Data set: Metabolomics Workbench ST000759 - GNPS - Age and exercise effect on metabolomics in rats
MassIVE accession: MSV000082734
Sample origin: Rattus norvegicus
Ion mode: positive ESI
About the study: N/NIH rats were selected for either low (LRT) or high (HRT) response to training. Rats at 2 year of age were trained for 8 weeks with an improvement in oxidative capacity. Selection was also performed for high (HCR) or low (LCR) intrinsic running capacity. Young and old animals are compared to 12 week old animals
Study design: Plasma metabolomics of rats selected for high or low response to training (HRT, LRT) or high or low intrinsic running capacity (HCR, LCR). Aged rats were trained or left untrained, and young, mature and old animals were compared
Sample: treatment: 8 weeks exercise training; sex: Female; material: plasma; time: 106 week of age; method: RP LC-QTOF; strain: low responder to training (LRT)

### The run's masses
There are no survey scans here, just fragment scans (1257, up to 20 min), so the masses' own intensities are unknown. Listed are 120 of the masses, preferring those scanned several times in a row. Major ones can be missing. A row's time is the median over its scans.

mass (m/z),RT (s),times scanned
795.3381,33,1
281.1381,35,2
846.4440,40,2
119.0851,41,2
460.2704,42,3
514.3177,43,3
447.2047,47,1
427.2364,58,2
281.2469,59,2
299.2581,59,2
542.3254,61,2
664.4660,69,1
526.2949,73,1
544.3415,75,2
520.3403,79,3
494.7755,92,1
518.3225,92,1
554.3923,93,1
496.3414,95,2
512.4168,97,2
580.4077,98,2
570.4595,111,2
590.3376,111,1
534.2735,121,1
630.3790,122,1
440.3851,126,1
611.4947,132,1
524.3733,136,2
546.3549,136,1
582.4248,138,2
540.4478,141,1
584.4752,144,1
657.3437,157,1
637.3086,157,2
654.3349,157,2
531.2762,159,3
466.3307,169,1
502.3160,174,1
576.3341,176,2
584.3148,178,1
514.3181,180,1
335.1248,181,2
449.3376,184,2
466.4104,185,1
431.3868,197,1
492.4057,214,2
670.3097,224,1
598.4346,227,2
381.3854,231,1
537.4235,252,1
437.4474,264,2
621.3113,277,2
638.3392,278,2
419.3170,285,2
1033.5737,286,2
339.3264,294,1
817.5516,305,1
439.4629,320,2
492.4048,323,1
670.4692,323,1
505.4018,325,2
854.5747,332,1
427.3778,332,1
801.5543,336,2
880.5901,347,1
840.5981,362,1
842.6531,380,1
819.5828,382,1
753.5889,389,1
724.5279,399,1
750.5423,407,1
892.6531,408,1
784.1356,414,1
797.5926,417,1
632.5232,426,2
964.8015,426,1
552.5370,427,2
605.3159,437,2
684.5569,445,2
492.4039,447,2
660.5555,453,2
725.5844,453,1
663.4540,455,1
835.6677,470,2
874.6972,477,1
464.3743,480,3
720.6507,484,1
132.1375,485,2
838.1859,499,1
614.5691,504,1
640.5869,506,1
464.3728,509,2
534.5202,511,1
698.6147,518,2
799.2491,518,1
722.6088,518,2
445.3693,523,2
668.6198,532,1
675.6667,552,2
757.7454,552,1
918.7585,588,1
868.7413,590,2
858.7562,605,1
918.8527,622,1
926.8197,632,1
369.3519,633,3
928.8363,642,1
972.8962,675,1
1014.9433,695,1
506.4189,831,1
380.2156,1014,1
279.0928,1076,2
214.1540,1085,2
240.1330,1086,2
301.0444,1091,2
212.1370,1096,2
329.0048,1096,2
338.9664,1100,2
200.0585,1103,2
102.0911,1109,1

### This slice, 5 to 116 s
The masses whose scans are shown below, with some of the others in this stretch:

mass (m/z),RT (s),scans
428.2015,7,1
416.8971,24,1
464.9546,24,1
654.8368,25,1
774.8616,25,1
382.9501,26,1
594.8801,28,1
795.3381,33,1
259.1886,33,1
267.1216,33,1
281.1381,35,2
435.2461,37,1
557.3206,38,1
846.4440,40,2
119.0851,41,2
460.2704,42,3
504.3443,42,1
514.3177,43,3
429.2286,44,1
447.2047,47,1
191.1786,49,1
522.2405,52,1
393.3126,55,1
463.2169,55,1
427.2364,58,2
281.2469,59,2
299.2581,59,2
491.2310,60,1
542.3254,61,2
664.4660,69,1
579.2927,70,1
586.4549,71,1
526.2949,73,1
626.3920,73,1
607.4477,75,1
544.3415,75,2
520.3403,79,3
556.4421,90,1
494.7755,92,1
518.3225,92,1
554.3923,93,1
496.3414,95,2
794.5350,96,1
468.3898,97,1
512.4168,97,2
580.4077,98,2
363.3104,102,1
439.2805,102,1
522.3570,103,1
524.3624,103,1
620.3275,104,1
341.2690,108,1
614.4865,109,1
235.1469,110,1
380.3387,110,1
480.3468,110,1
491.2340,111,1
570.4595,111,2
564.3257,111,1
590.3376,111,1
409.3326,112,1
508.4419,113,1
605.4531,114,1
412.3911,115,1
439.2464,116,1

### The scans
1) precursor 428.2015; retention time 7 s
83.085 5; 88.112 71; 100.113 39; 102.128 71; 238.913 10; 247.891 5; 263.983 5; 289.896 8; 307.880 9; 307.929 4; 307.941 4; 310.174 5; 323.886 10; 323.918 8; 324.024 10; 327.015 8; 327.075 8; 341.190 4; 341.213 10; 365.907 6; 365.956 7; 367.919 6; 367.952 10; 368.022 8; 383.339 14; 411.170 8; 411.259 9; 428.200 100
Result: Fragments with one fitting formula: 102.128 C6H16N+, 100.113 C6H14N+, 88.112 C5H14N+, 83.085 C6H11+.

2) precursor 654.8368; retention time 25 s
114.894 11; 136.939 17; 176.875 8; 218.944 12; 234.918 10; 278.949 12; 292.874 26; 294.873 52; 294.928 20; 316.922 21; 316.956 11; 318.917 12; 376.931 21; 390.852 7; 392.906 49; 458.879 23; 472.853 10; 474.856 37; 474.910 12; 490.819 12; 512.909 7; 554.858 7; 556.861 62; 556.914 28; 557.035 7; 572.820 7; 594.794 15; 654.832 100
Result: Likely inorganic or metal-containing ion. Estimated probability 0.80.

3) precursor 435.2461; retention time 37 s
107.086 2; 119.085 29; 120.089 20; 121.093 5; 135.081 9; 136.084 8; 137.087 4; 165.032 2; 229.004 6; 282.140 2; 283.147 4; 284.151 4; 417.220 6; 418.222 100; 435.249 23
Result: Fragments with one fitting formula: 135.081 C9H11O+, 119.085 C9H11+.

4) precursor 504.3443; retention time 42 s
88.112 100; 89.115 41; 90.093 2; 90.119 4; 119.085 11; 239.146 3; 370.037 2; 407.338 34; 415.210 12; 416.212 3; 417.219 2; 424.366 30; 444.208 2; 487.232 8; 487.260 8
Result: Fragments with one fitting formula: 119.085 C9H11+, 88.112 C5H14N+.

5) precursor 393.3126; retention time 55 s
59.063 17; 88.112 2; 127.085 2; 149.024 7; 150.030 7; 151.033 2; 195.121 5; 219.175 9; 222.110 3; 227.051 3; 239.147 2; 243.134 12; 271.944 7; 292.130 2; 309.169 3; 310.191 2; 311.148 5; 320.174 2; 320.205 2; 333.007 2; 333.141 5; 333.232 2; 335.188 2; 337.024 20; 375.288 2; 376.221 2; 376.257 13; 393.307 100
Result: Fragments with one fitting formula: 150.030 C6H4N3O2+, 88.112 C5H14N+.

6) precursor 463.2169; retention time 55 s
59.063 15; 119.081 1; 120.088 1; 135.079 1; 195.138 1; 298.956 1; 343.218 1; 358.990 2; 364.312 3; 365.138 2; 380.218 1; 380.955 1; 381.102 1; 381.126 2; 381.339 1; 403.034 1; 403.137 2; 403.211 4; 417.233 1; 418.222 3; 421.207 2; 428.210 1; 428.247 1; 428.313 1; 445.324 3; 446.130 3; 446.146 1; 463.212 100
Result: Precursor loses C2H2O to 421.207. Fragments with one fitting formula: 119.081 C4H11N2O2+.

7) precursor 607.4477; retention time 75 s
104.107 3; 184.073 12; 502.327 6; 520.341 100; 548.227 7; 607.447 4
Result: Tentative formulas, best first: C38H59N2O4+, score 0.09.

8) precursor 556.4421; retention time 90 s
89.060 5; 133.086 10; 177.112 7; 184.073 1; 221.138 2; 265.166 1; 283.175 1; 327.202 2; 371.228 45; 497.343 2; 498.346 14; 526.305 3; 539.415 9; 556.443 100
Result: Tentatively Octaethylene glycol monododecyl ether, CCCCCCCCCCCCOCCOCCOCCOCCOCCOCCOCCOCCO or a related isomer (C28H58O9, [M+NH4]+). Estimated probability 0.70.
Peaks: 556.443 C28H62NO9+ (precursor); 539.415 C28H59O9+ (NH3 lost); 371.228 C16H35O9+; 327.202 C14H31O8+; 177.112 C8H17O4+; 133.086 C6H13O3+; 89.060 C4H9O2+

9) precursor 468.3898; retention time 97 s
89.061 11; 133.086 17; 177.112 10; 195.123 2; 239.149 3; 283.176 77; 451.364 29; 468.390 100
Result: Tentatively Hexaethylene glycol monododecyl ether, CCCCCCCCCCCCOCCOCCOCCOCCOCCOCCO or a related isomer (C24H50O7, [M+NH4]+). Estimated probability 0.51.
Peaks: 468.390 C24H54NO7+ (precursor); 451.364 C24H51O7+ (NH3 lost); 283.176 C12H27O7+
Chance of each structure for C24H50O7 [M+NH4]+: 27% Hexaethylene glycol monododecyl ether, CCCCCCCCCCCCOCCOCCOCCOCCOCCOCCO; 4% CCCCCCCCCCC(C)OCCOCCOCCOCCOCCOCCO (in silico); 3% CCCCCCCC(CCCC)OCCOCCOCCOCCOCCOCCO; 66% none of these

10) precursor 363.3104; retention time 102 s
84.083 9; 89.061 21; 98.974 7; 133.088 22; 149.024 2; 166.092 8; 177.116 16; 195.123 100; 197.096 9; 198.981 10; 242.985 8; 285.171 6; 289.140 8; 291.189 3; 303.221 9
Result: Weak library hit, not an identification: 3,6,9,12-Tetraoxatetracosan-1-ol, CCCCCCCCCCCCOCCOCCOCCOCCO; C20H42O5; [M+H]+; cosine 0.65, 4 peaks.

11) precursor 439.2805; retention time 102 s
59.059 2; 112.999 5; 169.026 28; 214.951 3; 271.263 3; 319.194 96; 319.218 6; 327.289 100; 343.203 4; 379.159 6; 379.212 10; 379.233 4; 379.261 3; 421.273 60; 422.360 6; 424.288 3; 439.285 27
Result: C21H44O7P+; most likely C21H43O7P as [M+H]+. No structure assigned. Estimated probability 0.72.
Peaks: 439.285 C21H44O7P+ (precursor); 421.273 C21H42O6P+ (H2O lost); 327.289 C20H39O3+; 169.026 C4H10O5P+
Chance of each structure for C21H43O7P [M+H]+: 17% CCCCCCCCCCCCCCCCC(=O)OCC(O)COP(=O)(O)OC (in silico); 83% none of these

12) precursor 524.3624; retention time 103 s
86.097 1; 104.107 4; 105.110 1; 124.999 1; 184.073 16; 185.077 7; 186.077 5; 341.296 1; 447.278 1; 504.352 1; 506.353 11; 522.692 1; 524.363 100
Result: Composition C26H53NO7P+; not identified further. What was isolated is the M+2 isotope of that ion.

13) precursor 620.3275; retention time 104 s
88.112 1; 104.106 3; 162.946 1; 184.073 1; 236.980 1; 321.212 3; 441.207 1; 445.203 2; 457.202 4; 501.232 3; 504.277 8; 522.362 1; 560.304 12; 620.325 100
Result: Precursor loses C2H4O2 to 560.304. Fragments with one fitting formula: 88.112 C5H14N+.

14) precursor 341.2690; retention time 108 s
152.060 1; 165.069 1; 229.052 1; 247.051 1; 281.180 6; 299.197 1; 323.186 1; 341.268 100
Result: Ion formula probably C18H38NaO4+. This ion alone may not settle the call.

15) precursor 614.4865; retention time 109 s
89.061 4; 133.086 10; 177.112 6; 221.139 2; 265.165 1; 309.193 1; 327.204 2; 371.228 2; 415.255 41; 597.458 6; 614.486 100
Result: C31H68NO10+; most likely C31H64O10 as [M+NH4]+. No structure assigned. Estimated probability 0.85.
Peaks: 614.486 C31H68NO10+ (precursor); 597.458 C31H65O10+ (NH3 lost); 415.255 C18H39O10+; 371.228 C16H35O9+; 221.139 C10H21O5+; 177.112 C8H17O4+; 133.086 C6H13O3+
Chance of each structure for C31H64O10 [M+NH4]+: 5% CCCCCCCCCCCCCOCCOCCOCCOCCOCCOCCOCCOCCOCCO; 5% CCCCCCCC(CCCCC)OCCOCCOCCOCCOCCOCCOCCOCCOCCO; 3% CCCCCCCCCCCC(C)OCCOCCOCCOCCOCCOCCOCCOCCOCCO (in silico); 87% none of these

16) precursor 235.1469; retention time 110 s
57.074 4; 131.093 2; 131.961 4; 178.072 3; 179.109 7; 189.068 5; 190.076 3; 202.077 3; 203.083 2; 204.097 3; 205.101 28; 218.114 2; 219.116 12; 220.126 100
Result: Tentative formulas, best first: C10H23N2O2S+, score 0.08.

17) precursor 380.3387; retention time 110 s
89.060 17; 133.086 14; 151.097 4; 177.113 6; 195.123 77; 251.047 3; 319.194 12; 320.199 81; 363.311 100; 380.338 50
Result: Likely 3,6,9,12-Tetraoxatetracosan-1-ol, CCCCCCCCCCCCOCCOCCOCCOCCO or a close isomer (C20H42O5, [M+NH4]+). Estimated probability 0.76.
Peaks: 380.338 C20H46NO5+ (precursor); 363.311 C20H43O5+ (NH3 lost); 195.123 C8H19O5+

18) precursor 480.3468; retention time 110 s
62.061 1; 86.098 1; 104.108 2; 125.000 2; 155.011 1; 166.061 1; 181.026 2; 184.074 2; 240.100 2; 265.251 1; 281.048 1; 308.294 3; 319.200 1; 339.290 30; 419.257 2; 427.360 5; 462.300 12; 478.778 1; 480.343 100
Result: Ion formula probably C24H51NO6P+. Estimated probability 0.57.
Peaks: 480.343 C24H51NO6P+ (precursor); 339.290 C21H39O3+; 308.294 C20H38NO+; 240.100 C8H19NO5P+; 184.074 C5H15NO4P+; 181.026 C5H10O5P+; 125.000 C2H6O4P+

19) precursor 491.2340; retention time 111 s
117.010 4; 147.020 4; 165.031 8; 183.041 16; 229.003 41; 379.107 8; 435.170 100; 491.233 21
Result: Ion formula probably C23H41O7P2+. Estimated probability 0.59.
Peaks: 491.233 C23H41O7P2+ (precursor); 435.170 C19H33O7P2+ (C4H8 lost); 379.107 C15H25O7P2+; 229.003 C5H11O6P2+; 165.031 C5H10O4P+; 147.020 C5H8O3P+

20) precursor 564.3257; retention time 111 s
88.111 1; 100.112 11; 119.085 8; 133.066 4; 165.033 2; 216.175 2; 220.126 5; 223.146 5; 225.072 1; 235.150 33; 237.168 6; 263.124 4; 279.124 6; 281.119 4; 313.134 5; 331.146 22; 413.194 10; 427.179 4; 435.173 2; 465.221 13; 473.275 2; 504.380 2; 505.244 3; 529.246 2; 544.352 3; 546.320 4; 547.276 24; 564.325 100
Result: Fragments with one fitting formula: 119.085 C9H11+, 100.112 C6H14N+.

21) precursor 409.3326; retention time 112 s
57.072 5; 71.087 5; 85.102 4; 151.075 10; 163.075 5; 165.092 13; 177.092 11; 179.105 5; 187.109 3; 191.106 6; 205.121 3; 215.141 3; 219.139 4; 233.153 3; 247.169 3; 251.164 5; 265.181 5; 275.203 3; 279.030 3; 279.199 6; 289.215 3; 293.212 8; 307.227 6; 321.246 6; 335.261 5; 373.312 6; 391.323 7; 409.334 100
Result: Ion formula probably C25H45O4+. This scan alone may not settle the call. Estimated probability 0.82.
Peaks: 409.334 C25H45O4+ (precursor); 391.323 C25H43O3+ (H2O lost); 373.312 C25H41O2+ (2 H2O lost); 307.227 C19H31O3+; 293.212 C18H29O3+; 265.181 C16H25O3+; 251.164 C15H23O3+; 219.139 C14H19O2+; 191.106 C12H15O2+; 177.092 C11H13O2+; 165.092 C10H13O2+; 163.075 C10H11O2+; 151.075 C9H11O2+; 85.102 C6H13+; 71.087 C5H11+

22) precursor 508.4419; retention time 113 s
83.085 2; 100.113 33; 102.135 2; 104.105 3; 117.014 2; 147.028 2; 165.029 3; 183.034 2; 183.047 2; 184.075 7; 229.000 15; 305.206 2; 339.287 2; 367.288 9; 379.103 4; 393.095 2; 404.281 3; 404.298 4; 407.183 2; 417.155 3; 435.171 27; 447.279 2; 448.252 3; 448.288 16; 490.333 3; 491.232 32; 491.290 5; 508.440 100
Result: Fragments with one fitting formula: 100.113 C6H14N+, 83.085 C6H11+.

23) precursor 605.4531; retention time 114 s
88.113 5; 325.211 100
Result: Tentative formulas, best first: C35H61N2O6+, score 0.14. Fragments with one fitting formula: 88.113 C5H14N+.

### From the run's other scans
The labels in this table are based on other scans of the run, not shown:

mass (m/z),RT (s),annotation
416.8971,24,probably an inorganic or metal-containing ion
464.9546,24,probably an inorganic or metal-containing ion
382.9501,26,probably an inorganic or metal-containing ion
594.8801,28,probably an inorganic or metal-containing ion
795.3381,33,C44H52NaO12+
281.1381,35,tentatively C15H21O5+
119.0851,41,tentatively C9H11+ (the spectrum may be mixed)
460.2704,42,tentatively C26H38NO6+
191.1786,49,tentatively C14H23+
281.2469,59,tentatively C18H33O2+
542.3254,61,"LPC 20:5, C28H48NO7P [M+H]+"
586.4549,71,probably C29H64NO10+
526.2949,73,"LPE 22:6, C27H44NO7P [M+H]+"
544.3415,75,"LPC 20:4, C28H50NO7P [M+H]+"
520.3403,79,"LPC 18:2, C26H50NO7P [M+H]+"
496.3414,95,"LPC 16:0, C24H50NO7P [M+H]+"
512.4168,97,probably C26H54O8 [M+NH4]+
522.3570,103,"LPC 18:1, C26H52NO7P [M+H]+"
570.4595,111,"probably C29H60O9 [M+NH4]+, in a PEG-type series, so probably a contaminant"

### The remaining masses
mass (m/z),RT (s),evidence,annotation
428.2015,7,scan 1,unknown
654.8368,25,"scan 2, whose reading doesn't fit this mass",unknown
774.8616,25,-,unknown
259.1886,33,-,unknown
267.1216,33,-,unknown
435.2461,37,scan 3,unknown
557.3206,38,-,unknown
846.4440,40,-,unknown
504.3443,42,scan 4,unknown
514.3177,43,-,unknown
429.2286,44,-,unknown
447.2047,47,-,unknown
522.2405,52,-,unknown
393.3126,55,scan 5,unknown
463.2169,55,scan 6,unknown
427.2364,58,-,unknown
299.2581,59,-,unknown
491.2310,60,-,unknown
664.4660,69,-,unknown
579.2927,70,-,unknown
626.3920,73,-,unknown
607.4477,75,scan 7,unknown
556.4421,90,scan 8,"tentatively Octaethylene glycol monododecyl ether or an isomer, C28H58O9 [M+NH4]+, usually a lab contaminant"
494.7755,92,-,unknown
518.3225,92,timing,probably [M+Na]+ of the molecule that gives 496.3414 (LPC 16:0)
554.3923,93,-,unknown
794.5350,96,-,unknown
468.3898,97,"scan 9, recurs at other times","tentatively Hexaethylene glycol monododecyl ether or an isomer, C24H50O7 [M+NH4]+, usually a lab contaminant (perhaps background, or a peak's tail)"
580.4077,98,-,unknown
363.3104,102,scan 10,unknown
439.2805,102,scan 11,probably C21H43O7P [M+H]+
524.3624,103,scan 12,perhaps an isotope peak of C26H53NO7P+
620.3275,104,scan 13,unknown
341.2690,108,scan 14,tentatively C18H38NaO4+
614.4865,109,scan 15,"probably C31H64O10 [M+NH4]+, in a PEG-type series, so probably a contaminant"
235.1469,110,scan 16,unknown
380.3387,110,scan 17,"likely 3,6,9,12-Tetraoxatetracosan-1-ol or an isomer, C20H42O5 [M+NH4]+, usually a lab contaminant"
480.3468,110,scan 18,tentatively C24H51NO6P+
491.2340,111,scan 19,tentatively C23H41O7P2+
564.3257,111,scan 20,unknown
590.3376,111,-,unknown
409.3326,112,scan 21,tentatively C25H45O4+
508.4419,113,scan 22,unknown
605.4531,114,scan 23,unknown
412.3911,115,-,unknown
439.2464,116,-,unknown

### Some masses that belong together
- At 95 s, 2 masses probably come from one molecule, LPC 16:0 (C24H50NO7P): 496.3414 [M+H]+ and 518.3225 [M+Na]+.